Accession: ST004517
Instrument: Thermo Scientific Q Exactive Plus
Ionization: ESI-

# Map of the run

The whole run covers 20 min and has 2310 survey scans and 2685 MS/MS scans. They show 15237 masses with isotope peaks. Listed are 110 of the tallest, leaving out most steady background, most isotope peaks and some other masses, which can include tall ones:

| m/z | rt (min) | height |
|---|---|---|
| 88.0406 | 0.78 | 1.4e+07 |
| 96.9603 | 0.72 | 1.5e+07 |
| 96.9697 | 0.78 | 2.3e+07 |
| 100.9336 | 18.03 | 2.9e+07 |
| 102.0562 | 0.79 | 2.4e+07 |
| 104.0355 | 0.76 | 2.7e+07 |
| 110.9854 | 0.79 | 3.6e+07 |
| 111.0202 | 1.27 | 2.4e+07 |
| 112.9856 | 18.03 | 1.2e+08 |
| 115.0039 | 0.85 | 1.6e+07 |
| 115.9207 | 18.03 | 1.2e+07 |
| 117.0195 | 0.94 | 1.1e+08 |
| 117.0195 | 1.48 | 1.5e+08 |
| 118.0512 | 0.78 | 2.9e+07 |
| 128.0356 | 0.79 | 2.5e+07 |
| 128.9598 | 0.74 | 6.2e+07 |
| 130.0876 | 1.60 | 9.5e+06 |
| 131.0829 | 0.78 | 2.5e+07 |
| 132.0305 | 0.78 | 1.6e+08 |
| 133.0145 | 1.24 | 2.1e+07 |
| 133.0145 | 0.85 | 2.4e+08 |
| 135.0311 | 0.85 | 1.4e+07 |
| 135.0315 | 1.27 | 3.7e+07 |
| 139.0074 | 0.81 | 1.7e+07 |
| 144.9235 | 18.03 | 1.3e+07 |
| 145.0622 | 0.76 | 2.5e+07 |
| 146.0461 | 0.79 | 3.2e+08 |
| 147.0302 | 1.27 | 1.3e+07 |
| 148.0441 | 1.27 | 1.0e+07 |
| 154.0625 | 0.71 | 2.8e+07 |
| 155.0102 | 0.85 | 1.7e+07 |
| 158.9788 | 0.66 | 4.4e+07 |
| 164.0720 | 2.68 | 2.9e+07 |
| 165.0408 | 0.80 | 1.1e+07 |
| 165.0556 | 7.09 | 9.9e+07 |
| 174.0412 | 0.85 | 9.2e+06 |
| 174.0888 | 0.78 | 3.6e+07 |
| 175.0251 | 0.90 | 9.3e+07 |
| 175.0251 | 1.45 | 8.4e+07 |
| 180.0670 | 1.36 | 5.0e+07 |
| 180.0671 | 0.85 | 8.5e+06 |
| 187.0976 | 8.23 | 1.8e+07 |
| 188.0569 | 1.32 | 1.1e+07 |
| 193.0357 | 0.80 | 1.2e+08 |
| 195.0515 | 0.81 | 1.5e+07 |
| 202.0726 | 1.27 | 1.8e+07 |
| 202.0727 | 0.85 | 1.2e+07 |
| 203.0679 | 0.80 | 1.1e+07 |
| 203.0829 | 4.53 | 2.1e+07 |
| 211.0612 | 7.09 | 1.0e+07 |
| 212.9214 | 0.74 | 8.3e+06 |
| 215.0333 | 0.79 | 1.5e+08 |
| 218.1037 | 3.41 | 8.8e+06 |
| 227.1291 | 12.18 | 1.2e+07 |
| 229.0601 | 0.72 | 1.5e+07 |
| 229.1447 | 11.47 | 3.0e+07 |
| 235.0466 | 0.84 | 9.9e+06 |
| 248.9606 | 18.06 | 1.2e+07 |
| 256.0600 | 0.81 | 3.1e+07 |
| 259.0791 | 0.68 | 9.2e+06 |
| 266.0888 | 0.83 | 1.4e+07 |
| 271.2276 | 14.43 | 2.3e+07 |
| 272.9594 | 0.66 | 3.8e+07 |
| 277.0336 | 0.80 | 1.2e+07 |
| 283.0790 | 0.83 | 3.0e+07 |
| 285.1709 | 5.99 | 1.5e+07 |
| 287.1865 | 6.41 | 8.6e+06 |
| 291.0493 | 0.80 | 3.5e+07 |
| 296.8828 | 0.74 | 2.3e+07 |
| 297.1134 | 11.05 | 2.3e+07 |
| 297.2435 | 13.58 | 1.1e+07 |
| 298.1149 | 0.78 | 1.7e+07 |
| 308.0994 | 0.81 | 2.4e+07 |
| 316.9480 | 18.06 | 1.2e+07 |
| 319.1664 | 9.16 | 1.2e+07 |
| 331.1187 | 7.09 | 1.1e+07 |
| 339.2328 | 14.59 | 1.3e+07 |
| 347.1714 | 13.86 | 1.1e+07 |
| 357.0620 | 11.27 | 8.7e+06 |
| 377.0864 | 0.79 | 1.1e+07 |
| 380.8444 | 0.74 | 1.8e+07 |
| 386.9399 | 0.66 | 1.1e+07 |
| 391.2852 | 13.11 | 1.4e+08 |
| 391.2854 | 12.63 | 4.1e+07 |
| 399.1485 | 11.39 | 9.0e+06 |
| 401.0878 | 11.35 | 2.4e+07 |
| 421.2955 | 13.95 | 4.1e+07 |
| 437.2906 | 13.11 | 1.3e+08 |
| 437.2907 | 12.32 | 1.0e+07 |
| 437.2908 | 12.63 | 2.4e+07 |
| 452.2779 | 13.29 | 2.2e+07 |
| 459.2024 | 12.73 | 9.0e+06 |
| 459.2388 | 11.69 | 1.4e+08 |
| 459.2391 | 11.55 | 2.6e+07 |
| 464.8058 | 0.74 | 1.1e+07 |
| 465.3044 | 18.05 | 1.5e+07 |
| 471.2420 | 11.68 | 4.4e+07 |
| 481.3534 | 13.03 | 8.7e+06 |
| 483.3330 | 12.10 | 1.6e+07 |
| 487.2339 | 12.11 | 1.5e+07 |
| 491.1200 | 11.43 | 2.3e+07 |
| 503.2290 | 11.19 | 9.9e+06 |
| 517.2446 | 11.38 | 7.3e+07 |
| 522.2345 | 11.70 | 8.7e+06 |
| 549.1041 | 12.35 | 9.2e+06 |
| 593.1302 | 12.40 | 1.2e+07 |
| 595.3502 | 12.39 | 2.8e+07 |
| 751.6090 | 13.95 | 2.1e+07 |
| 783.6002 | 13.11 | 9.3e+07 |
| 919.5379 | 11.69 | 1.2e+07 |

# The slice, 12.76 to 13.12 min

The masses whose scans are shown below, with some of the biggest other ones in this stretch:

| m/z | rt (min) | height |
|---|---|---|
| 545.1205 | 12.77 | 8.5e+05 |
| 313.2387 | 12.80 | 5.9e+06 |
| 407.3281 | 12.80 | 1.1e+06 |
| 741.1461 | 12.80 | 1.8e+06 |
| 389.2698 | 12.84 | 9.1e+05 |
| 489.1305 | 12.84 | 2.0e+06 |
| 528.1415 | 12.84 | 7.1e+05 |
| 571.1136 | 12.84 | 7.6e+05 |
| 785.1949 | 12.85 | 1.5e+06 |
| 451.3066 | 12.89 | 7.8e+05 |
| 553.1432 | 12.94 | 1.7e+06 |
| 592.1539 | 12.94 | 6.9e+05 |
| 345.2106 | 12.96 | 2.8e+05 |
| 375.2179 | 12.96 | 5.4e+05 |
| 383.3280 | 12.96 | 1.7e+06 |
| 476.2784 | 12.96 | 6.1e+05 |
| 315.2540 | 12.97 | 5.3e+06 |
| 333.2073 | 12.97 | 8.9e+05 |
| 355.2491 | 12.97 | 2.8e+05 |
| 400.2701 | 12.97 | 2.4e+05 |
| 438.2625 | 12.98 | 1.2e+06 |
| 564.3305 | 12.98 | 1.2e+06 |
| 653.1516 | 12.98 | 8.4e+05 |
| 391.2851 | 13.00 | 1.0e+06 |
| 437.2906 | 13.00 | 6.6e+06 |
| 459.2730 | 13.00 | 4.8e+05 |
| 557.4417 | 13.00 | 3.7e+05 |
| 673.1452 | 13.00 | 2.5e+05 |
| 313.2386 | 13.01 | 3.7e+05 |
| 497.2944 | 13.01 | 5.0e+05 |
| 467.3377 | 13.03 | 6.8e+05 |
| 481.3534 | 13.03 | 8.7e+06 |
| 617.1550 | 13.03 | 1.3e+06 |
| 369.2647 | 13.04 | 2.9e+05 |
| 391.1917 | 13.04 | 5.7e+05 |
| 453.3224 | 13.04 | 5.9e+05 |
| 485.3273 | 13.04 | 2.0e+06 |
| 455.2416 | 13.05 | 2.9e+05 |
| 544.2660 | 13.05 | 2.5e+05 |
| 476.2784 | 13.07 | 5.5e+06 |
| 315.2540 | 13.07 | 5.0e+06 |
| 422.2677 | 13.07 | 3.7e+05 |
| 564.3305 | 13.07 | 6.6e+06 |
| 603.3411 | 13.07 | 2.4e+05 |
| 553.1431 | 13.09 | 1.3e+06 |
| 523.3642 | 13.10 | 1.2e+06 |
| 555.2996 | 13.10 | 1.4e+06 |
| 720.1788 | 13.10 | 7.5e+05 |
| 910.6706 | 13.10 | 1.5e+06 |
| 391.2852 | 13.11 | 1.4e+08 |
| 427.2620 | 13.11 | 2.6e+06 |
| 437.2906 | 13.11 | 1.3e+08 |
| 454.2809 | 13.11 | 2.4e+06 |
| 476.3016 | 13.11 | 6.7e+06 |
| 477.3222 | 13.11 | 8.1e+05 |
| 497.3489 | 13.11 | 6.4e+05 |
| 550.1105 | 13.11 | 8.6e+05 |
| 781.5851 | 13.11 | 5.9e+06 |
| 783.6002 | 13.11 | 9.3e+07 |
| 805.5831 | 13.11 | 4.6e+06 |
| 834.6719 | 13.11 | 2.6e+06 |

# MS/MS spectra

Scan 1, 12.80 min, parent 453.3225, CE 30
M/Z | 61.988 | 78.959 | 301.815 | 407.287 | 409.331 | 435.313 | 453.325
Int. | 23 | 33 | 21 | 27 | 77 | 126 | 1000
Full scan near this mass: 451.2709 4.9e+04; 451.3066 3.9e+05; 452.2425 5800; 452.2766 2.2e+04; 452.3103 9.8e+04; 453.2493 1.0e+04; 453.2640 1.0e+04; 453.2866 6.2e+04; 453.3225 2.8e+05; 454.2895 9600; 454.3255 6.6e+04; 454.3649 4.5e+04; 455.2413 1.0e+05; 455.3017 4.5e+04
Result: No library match. Formula candidates: C26H45O6- 0.94. Assuming C26H45O6-: peaks explained: 435.313 C26H43O5-, 409.331 C25H45O4-. Losses from the precursor: CO2 to 409.331.

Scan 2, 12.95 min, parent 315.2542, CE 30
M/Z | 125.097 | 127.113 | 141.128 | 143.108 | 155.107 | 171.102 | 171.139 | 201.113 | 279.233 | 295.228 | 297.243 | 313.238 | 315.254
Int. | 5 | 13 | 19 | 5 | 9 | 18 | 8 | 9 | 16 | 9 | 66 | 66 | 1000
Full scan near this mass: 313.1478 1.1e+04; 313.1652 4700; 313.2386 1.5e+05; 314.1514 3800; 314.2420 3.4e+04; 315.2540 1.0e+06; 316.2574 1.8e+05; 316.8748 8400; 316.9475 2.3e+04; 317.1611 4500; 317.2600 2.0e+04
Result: 9,10-Dihydroxystearic acid, C18H36O4, [M-H]-, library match (level 2). SMILES CCCCCCCCC(O)C(O)CCCCCCCC(=O)O Shorthand FA 18:0;O2. Branching and double-bond position are not determined by this spectrum. Belongs to Lipids and lipid-like molecules / Fatty Acyls.
Fragment ions:
- 315.254 C18H35O4- precursor
- 297.243 C18H33O3-
- 279.233 C18H31O2-
- 201.113 C10H17O4-
- 171.139 C10H19O2-
- 171.102 C9H15O3-
- 155.107 C9H15O2-
- 141.128 C9H17O-
- 127.113 C8H15O-

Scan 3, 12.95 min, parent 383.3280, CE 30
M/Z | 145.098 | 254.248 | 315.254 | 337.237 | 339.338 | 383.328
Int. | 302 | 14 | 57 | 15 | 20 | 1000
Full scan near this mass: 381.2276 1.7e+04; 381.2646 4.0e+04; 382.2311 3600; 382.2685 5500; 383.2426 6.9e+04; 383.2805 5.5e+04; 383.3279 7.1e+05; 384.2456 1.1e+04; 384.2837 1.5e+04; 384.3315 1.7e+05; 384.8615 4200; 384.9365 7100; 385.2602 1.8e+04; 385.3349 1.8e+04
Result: Tentatively 2-amino-6-(hexadecanoylamino)hexanoic acid, CCCCCCCCCCCCCCCC(=O)NCCCCC(N)C(=O)O or a related isomer (C22H44N2O3, [M-H]-). Likely class: Carboxylic acids and derivatives.
Fragment ions:
- 383.328 C22H43N2O3- precursor
- 339.338 C21H43N2O-
- 254.248 C16H32NO-
- 145.098 C6H13N2O2-

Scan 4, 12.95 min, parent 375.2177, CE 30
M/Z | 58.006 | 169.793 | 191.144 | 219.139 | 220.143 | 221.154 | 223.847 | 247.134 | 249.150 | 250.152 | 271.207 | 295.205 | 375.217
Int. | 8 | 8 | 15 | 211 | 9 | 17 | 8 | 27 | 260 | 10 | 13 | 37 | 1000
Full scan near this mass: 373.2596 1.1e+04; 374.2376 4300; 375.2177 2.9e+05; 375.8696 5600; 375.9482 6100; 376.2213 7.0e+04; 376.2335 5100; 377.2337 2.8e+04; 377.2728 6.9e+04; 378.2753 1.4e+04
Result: Ion C22H31O5-, likely [M-H]- of C22H32O5; structure open.
Fragment ions:
- 375.217 C22H31O5- precursor
- 271.207 C19H27O-
- 249.150 C15H21O3-
- 247.134 C15H19O3-
- 221.154 C14H21O2-
- 219.139 C14H19O2-
- 191.144 C13H19O-
Candidates for C22H32O5 [M-H]-, with the chance of each:
- 5% Cc1ccc(CCC(O)C=CC2CCC(O)C2CC=CCCCC(=O)O)o1
- 4% 17-hydroxy-E4-neuroprostane, CCC=CCC(O)C=CC1C(O)CC(=O)C1CC=CCC=CCCC(=O)O
- 91% not listed

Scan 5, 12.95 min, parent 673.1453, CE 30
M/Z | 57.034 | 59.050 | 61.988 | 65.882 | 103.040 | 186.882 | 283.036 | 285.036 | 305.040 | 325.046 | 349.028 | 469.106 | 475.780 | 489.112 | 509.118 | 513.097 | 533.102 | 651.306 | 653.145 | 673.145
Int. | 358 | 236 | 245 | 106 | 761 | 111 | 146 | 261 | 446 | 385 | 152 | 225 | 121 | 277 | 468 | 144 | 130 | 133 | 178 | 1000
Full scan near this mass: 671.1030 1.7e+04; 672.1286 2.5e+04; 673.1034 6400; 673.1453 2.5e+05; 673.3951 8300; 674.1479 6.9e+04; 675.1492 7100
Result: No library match. Formula: undetermined.

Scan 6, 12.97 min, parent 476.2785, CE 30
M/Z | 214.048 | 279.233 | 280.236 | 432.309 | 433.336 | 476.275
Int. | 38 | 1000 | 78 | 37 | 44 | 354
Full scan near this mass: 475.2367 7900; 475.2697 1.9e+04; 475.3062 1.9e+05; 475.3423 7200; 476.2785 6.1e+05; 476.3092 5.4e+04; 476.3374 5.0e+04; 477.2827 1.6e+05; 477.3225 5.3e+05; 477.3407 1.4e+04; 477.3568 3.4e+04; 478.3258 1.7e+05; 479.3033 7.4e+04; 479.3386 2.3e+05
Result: LPE 18:2, C23H44NO7P, [M-H]-; lysophosphatidylethanolamine by its class-specific fragments. Double-bond position and branching are not determined.
Fragment ions:
- 476.275 C23H43NO7P- precursor
- 279.233 C18H31O2-

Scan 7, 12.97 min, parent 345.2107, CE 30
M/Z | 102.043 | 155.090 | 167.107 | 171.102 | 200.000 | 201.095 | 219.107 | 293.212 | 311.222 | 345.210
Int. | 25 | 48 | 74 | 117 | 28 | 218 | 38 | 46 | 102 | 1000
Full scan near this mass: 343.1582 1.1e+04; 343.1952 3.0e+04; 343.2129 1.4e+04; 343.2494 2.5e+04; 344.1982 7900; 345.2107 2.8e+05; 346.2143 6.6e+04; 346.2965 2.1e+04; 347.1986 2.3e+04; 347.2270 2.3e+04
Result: Ion C18H33O4S-, likely [M-H]- of C18H34O4S; structure open. Likely class: Fatty Acyls.
Fragment ions:
- 345.210 C18H33O4S- precursor
- 311.222 C18H31O4-
- 293.212 C18H29O3-
- 219.107 C10H19O3S-
- 201.095 C10H17O2S-
- 171.102 C9H15O3-
- 167.107 C10H15O2-
- 155.090 C9H15S-
Candidates for C18H34O4S [M-H]-, with the chance of each:
- 11% CCCCCC=CC(O)C(S)C(O)CCCCCCCC(=O)O (in silico)
- 89% not listed

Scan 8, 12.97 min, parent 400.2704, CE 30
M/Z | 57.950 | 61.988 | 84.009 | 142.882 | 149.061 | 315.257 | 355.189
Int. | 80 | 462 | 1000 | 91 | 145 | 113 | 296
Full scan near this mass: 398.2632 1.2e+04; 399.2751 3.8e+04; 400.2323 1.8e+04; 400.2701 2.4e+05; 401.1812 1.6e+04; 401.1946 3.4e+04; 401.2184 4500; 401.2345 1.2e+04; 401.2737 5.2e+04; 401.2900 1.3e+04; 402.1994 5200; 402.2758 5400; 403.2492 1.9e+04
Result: Composition C21H38NO6-; not identified further.
Fragment ions:
- 149.061 C9H9O2-
- 84.009 C3H2NO2-

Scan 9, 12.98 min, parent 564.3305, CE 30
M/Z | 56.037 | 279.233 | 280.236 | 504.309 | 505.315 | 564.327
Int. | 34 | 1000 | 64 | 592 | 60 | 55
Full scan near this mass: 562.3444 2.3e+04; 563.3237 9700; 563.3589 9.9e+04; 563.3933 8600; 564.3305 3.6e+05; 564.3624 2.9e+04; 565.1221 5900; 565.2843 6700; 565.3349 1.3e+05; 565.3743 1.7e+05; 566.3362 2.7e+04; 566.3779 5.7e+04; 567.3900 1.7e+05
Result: LPC 18:2, C26H50NO7P, [M+HCOO]-; lysophosphatidylcholine by its class-specific fragments. The chain is known only by its carbons and double bonds.
Fragment ions:
- 564.327 C27H51NO9P- precursor
- 504.309 C25H47NO7P-
- 279.233 C18H31O2-

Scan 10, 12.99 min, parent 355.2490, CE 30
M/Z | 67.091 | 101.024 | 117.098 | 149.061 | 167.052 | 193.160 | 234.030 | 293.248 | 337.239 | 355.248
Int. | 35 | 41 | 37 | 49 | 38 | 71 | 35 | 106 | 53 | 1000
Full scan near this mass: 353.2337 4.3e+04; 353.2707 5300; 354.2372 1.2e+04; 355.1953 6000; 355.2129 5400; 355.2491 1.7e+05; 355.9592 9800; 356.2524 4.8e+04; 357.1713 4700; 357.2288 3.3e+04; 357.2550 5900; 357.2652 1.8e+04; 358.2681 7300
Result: Composition C20H35O5-; not identified further.
Fragment ions:
- 355.248 C20H35O5- precursor
- 337.239 C20H33O4-
- 293.248 C19H33O2-
- 193.160 C13H21O-
- 149.061 C9H9O2-
- 101.024 C4H5O3-
Candidates for C20H36O5 [M-H]-, with the chance of each:
- 20% CC(CCC1(C)C(C)CCC2(C)C1CC(O)C(O)C2(C)O)CC(=O)O
- 80% not listed

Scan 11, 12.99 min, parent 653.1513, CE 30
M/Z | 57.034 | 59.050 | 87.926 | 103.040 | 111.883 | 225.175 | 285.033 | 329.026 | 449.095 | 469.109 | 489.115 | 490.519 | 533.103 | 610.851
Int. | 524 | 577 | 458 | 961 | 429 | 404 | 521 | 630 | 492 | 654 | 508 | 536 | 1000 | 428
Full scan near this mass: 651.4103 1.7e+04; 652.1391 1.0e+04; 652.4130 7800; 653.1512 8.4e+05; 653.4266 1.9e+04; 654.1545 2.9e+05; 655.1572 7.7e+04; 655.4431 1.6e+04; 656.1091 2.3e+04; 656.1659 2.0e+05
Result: Tentative composition C32H29O15-. A better scan would help confirm this.
Fragment ions:
- 469.109 C31H17O5-
- 449.095 C17H21O14-
- 103.040 C4H7O3-
- 59.050 C3H7O-
- 57.034 C3H5O-

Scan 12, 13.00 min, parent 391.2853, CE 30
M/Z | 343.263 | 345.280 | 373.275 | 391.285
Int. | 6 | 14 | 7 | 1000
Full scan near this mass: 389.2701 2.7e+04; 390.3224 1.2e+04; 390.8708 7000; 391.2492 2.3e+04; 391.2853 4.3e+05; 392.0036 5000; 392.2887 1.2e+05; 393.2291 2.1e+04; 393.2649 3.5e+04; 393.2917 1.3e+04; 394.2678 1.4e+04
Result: Composition C24H39O4-; not identified further. Likely class: Steroids and steroid derivatives.
Fragment ions:
- 391.285 C24H39O4- precursor
- 373.275 C24H37O3-
- 345.280 C23H37O2-
- 343.263 C23H35O2-

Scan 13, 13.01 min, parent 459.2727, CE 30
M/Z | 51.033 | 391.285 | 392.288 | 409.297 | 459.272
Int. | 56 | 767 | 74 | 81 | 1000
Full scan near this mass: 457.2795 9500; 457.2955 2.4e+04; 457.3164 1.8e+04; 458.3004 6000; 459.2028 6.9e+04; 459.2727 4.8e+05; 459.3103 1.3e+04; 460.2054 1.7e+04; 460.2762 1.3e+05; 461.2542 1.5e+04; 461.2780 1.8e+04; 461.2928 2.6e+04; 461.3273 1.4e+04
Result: Appears at about the same time as scan 12, and together they fit one molecule, C24H40O4, as [M-H]- there and [M-H+HCOONa]- here. The ion is then C25H40NaO6-.
Fragment ions:
- 459.272 C25H40NaO6- precursor
- 391.285 C24H39O4-

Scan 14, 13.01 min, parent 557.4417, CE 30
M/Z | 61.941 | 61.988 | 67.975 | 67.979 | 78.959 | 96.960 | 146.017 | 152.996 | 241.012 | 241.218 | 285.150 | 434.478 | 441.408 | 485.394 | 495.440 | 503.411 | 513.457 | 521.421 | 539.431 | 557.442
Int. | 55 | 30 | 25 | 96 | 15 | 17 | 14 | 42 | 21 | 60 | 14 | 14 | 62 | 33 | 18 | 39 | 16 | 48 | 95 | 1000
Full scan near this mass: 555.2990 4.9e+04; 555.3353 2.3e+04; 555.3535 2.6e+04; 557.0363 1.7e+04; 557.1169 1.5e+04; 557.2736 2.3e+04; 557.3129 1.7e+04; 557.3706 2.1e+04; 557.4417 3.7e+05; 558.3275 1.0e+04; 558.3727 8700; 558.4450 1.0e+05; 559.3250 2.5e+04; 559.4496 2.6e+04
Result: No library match. Formula: undetermined. Losses from the precursor: H2O to 539.431, 2 H2O to 521.421, 3 H2O to 503.411.

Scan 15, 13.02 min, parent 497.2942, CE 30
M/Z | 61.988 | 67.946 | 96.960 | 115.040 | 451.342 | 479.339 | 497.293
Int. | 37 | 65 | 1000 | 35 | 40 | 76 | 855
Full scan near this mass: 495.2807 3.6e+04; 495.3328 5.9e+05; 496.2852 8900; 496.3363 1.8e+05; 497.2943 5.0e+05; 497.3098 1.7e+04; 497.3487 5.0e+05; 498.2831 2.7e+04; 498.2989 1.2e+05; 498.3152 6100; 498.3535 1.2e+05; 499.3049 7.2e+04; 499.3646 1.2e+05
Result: Ion C27H45O6S-, likely [M-H]- of C27H46O6S; structure open. Likely class: Steroids and steroid derivatives.
Fragment ions:
- 497.293 C27H45O6S- precursor
- 96.960 HO4S-
Candidates for C27H46O6S [M-H]-, with the chance of each:
- 7% CC(C)CCCC(CO)C1CCC2C3CC=C4C(O)C(OS(=O)(=O)O)CCC4(C)C3CCC12C
- 7% CC(C)CCCC(COS(=O)(=O)O)C1CCC2C3CC=C4C(O)C(O)CCC4(C)C3CCC12C
- 3% CC(C)C(CCC(C)C1CCC2C3C(O)CC4CC(=O)CCC4(C)C3CCC12C)OS(=O)(=O)O (in silico)
- 83% not listed

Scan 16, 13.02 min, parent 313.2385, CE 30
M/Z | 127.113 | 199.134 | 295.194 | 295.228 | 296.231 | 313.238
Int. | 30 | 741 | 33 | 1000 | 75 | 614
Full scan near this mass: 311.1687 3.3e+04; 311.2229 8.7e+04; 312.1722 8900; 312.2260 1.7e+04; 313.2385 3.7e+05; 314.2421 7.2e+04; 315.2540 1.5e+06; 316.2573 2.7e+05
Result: Ion C18H33O4-, likely [M-H]- of C18H34O4; structure open.
Fragment ions:
- 313.238 C18H33O4- precursor
- 295.228 C18H31O3-
- 199.134 C11H19O3-
Candidates for C18H34O4 [M-H]-, with the chance of each:
- 8% 8-[3-(2-hydroxyoctyl)oxiran-2-yl]octanoic acid, CCCCCCC(O)CC1OC1CCCCCCCC(=O)O
- 3% CCCCCCC(O)CC(=O)CCCCCCCCC(=O)O (in silico)
- 89% not listed

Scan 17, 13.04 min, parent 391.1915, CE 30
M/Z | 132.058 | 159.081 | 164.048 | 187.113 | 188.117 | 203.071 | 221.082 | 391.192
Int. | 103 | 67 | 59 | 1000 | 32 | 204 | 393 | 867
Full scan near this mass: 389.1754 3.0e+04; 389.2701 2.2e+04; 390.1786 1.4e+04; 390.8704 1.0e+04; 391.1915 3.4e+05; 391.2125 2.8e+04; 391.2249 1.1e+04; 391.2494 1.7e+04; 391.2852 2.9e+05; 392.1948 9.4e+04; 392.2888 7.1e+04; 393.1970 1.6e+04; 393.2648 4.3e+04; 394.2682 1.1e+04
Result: Composition C25H27O4-; not identified further.
Fragment ions:
- 391.192 C25H27O4- precursor
- 221.082 C12H13O4-
- 203.071 C12H11O3-
- 187.113 C13H15O-
- 159.081 C11H11O-
- 132.058 C9H8O-•

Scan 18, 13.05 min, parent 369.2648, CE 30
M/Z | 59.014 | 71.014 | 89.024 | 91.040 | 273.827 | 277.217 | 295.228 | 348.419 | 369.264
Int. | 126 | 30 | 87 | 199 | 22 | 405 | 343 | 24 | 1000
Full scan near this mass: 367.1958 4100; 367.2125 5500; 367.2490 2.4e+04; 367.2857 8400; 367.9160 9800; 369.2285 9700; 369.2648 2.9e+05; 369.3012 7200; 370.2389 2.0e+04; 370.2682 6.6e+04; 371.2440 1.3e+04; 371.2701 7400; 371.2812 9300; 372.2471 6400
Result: Composition C21H37O5-; not identified further.
Fragment ions:
- 369.264 C21H37O5- precursor
- 295.228 C18H31O3-
- 277.217 C18H29O2-
- 91.040 C3H7O3-
- 89.024 C3H5O3-
- 71.014 C3H3O2-
- 59.014 C2H3O2-

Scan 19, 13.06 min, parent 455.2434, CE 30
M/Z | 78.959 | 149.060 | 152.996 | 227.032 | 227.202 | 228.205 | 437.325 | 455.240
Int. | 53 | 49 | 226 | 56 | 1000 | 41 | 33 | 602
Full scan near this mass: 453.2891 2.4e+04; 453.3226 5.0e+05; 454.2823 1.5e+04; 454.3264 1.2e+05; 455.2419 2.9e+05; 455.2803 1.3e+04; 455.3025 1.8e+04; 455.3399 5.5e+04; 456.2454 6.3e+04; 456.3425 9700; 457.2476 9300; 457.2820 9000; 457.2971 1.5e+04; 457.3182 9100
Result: Fragments are those of a lysophosphatidylglycerol. Mass fits LPG 14:0, C20H41O9P, as [M-H]-.
Fragment ions:
- 455.240 C20H40O9P- precursor
- 227.202 C14H27O2-
- 227.032 C6H12O7P-
- 152.996 C3H6O5P-
- 149.060 C9H9O2-
- 78.959 O3P-

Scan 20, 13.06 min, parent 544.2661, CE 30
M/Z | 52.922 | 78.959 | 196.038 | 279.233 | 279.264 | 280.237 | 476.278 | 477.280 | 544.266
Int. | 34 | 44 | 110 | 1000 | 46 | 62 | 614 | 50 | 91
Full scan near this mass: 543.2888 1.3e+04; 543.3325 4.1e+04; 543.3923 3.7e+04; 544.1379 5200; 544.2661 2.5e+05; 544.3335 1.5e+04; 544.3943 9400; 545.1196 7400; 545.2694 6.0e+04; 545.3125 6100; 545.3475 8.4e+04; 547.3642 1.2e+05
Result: A weak lead: LPE 18:2, C23H44NO7P, [M-H+HCOONa]-. This ion alone may not settle the call.
Fragment ions:
- 544.266 C24H44NNaO9P- precursor
- 279.233 C18H31O2-
- 78.959 O3P-

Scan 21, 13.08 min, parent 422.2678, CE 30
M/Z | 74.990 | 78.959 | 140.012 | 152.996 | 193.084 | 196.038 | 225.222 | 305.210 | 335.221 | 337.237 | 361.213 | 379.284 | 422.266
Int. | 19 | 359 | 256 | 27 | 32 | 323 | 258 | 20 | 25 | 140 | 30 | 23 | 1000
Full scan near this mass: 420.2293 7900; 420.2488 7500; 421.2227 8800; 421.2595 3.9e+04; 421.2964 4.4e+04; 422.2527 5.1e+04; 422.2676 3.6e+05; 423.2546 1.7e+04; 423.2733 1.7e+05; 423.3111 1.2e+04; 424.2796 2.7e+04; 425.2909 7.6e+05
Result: Composition C20H41NO6P-; not identified further. Likely class: Glycerophospholipids.
Fragment ions:
- 422.266 C20H41NO6P- precursor
- 361.213 C18H34O5P-
- 225.222 C15H29O-
- 196.038 C5H11NO5P-
- 152.996 C3H6O5P-
- 140.012 C2H7NO4P-
- 78.959 O3P-

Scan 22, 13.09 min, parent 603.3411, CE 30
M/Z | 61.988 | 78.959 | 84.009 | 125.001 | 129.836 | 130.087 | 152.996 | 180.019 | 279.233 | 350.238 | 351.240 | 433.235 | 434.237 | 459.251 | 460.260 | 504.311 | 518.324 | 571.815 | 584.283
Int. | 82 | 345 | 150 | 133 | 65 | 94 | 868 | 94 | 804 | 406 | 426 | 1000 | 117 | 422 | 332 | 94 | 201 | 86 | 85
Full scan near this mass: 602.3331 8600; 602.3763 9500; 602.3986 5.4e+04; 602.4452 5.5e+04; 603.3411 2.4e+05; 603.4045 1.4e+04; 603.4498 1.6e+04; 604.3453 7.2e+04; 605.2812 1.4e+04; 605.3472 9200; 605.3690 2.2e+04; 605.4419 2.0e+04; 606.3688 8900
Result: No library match. Formula: undetermined. Losses from the precursor: C12H20O10 to 279.233.

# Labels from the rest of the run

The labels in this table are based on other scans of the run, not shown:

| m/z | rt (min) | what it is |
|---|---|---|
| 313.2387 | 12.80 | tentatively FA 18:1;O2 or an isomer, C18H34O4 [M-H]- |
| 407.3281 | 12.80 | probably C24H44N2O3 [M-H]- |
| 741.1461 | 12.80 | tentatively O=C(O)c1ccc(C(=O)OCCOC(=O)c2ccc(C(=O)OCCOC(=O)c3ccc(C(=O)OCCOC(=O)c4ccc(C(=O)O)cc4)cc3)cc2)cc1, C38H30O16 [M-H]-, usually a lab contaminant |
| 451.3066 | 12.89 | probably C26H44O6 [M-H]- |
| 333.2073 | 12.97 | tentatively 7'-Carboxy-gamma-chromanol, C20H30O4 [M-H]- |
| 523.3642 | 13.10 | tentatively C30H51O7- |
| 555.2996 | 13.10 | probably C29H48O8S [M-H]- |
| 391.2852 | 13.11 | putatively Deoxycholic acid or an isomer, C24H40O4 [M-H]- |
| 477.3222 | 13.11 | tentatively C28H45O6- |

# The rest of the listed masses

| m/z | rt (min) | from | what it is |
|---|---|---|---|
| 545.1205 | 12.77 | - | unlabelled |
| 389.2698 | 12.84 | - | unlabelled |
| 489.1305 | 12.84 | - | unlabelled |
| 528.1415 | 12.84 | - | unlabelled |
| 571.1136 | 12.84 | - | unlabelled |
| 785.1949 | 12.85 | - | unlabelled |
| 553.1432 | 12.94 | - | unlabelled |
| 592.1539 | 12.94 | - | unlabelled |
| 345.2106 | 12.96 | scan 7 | probably C18H34O4S [M-H]- |
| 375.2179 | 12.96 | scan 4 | probably C22H32O5 [M-H]- |
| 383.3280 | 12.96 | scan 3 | tentatively 2-amino-6-(hexadecanoylamino)hexanoic acid or an isomer, C22H44N2O3 [M-H]- |
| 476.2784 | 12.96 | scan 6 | LPE 18:2, C23H44NO7P [M-H]- |
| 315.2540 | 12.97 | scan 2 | putatively 9,10-Dihydroxystearic acid or an isomer, C18H36O4 [M-H]- |
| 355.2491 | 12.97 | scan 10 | C20H35O5- |
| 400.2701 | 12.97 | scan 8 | C21H38NO6- |
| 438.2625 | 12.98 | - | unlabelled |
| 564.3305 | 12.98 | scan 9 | LPC 18:2, C26H50NO7P [M+HCOO]- |
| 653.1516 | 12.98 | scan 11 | tentatively C32H29O15- |
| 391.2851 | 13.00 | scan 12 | C24H39O4-, which with 437.2906 and 459.2730 fits [M-H]- of C24H40O4 |
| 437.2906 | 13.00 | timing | probably [M+HCOO]- of the molecule that gives 391.2851 (C24H40O4) |
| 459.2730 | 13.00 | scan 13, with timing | probably [M-H+HCOONa]- of the molecule that gives 391.2851 (C24H40O4) |
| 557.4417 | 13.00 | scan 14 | unlabelled |
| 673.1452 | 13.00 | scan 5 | unlabelled |
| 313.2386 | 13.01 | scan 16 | probably C18H34O4 [M-H]- |
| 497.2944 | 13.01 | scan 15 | probably C27H46O6S [M-H]- |
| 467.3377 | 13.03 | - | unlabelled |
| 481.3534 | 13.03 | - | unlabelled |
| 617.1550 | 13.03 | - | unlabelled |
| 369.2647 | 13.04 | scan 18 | C21H37O5- |
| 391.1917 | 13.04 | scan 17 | C25H27O4- |
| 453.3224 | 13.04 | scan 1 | unlabelled |
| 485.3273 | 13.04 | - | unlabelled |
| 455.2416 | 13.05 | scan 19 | LPG 14:0, C20H41O9P [M-H]- |
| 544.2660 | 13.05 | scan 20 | tentatively LPE 18:2, C23H44NO7P [M-H+HCOONa]- |
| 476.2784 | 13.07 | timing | probably [M-H]- of the molecule that gives 544.2660 (tentatively LPE 18:2) |
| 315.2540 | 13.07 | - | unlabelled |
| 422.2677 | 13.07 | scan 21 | C20H41NO6P- |
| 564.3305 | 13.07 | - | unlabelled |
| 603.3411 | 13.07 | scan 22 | unlabelled |
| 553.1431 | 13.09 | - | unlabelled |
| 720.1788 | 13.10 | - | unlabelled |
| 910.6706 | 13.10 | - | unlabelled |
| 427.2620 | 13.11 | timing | probably [M+Cl]- of the molecule that gives 391.2852 (putatively Deoxycholic acid or an isomer) |
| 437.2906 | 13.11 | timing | probably [M+HCOO]- of the molecule that gives 391.2852 (putatively Deoxycholic acid or an isomer) |
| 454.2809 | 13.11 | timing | probably [M+NO3]- of the molecule that gives 391.2852 (putatively Deoxycholic acid or an isomer) |
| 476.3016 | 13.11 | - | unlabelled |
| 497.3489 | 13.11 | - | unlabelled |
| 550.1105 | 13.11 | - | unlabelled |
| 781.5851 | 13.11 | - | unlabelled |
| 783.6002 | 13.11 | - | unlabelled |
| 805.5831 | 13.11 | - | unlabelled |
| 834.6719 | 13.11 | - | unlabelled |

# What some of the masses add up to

- At 13.00 min, 3 masses probably come from one molecule, C24H40O4: 391.2851 [M-H]-, 437.2906 [M+HCOO]- and 459.2730 [M-H+HCOONa]-.
- At 13.05 min, 2 masses probably come from one molecule, tentatively LPE 18:2 (C23H44NO7P): 544.2660 [M-H+HCOONa]- and 476.2784 [M-H]-.
- At 13.11 min, 4 masses probably come from one molecule, putatively Deoxycholic acid or an isomer (C24H40O4): 391.2852 [M-H]-, 437.2906 [M+HCOO]-, 427.2620 [M+Cl]- and 454.2809 [M+NO3]-.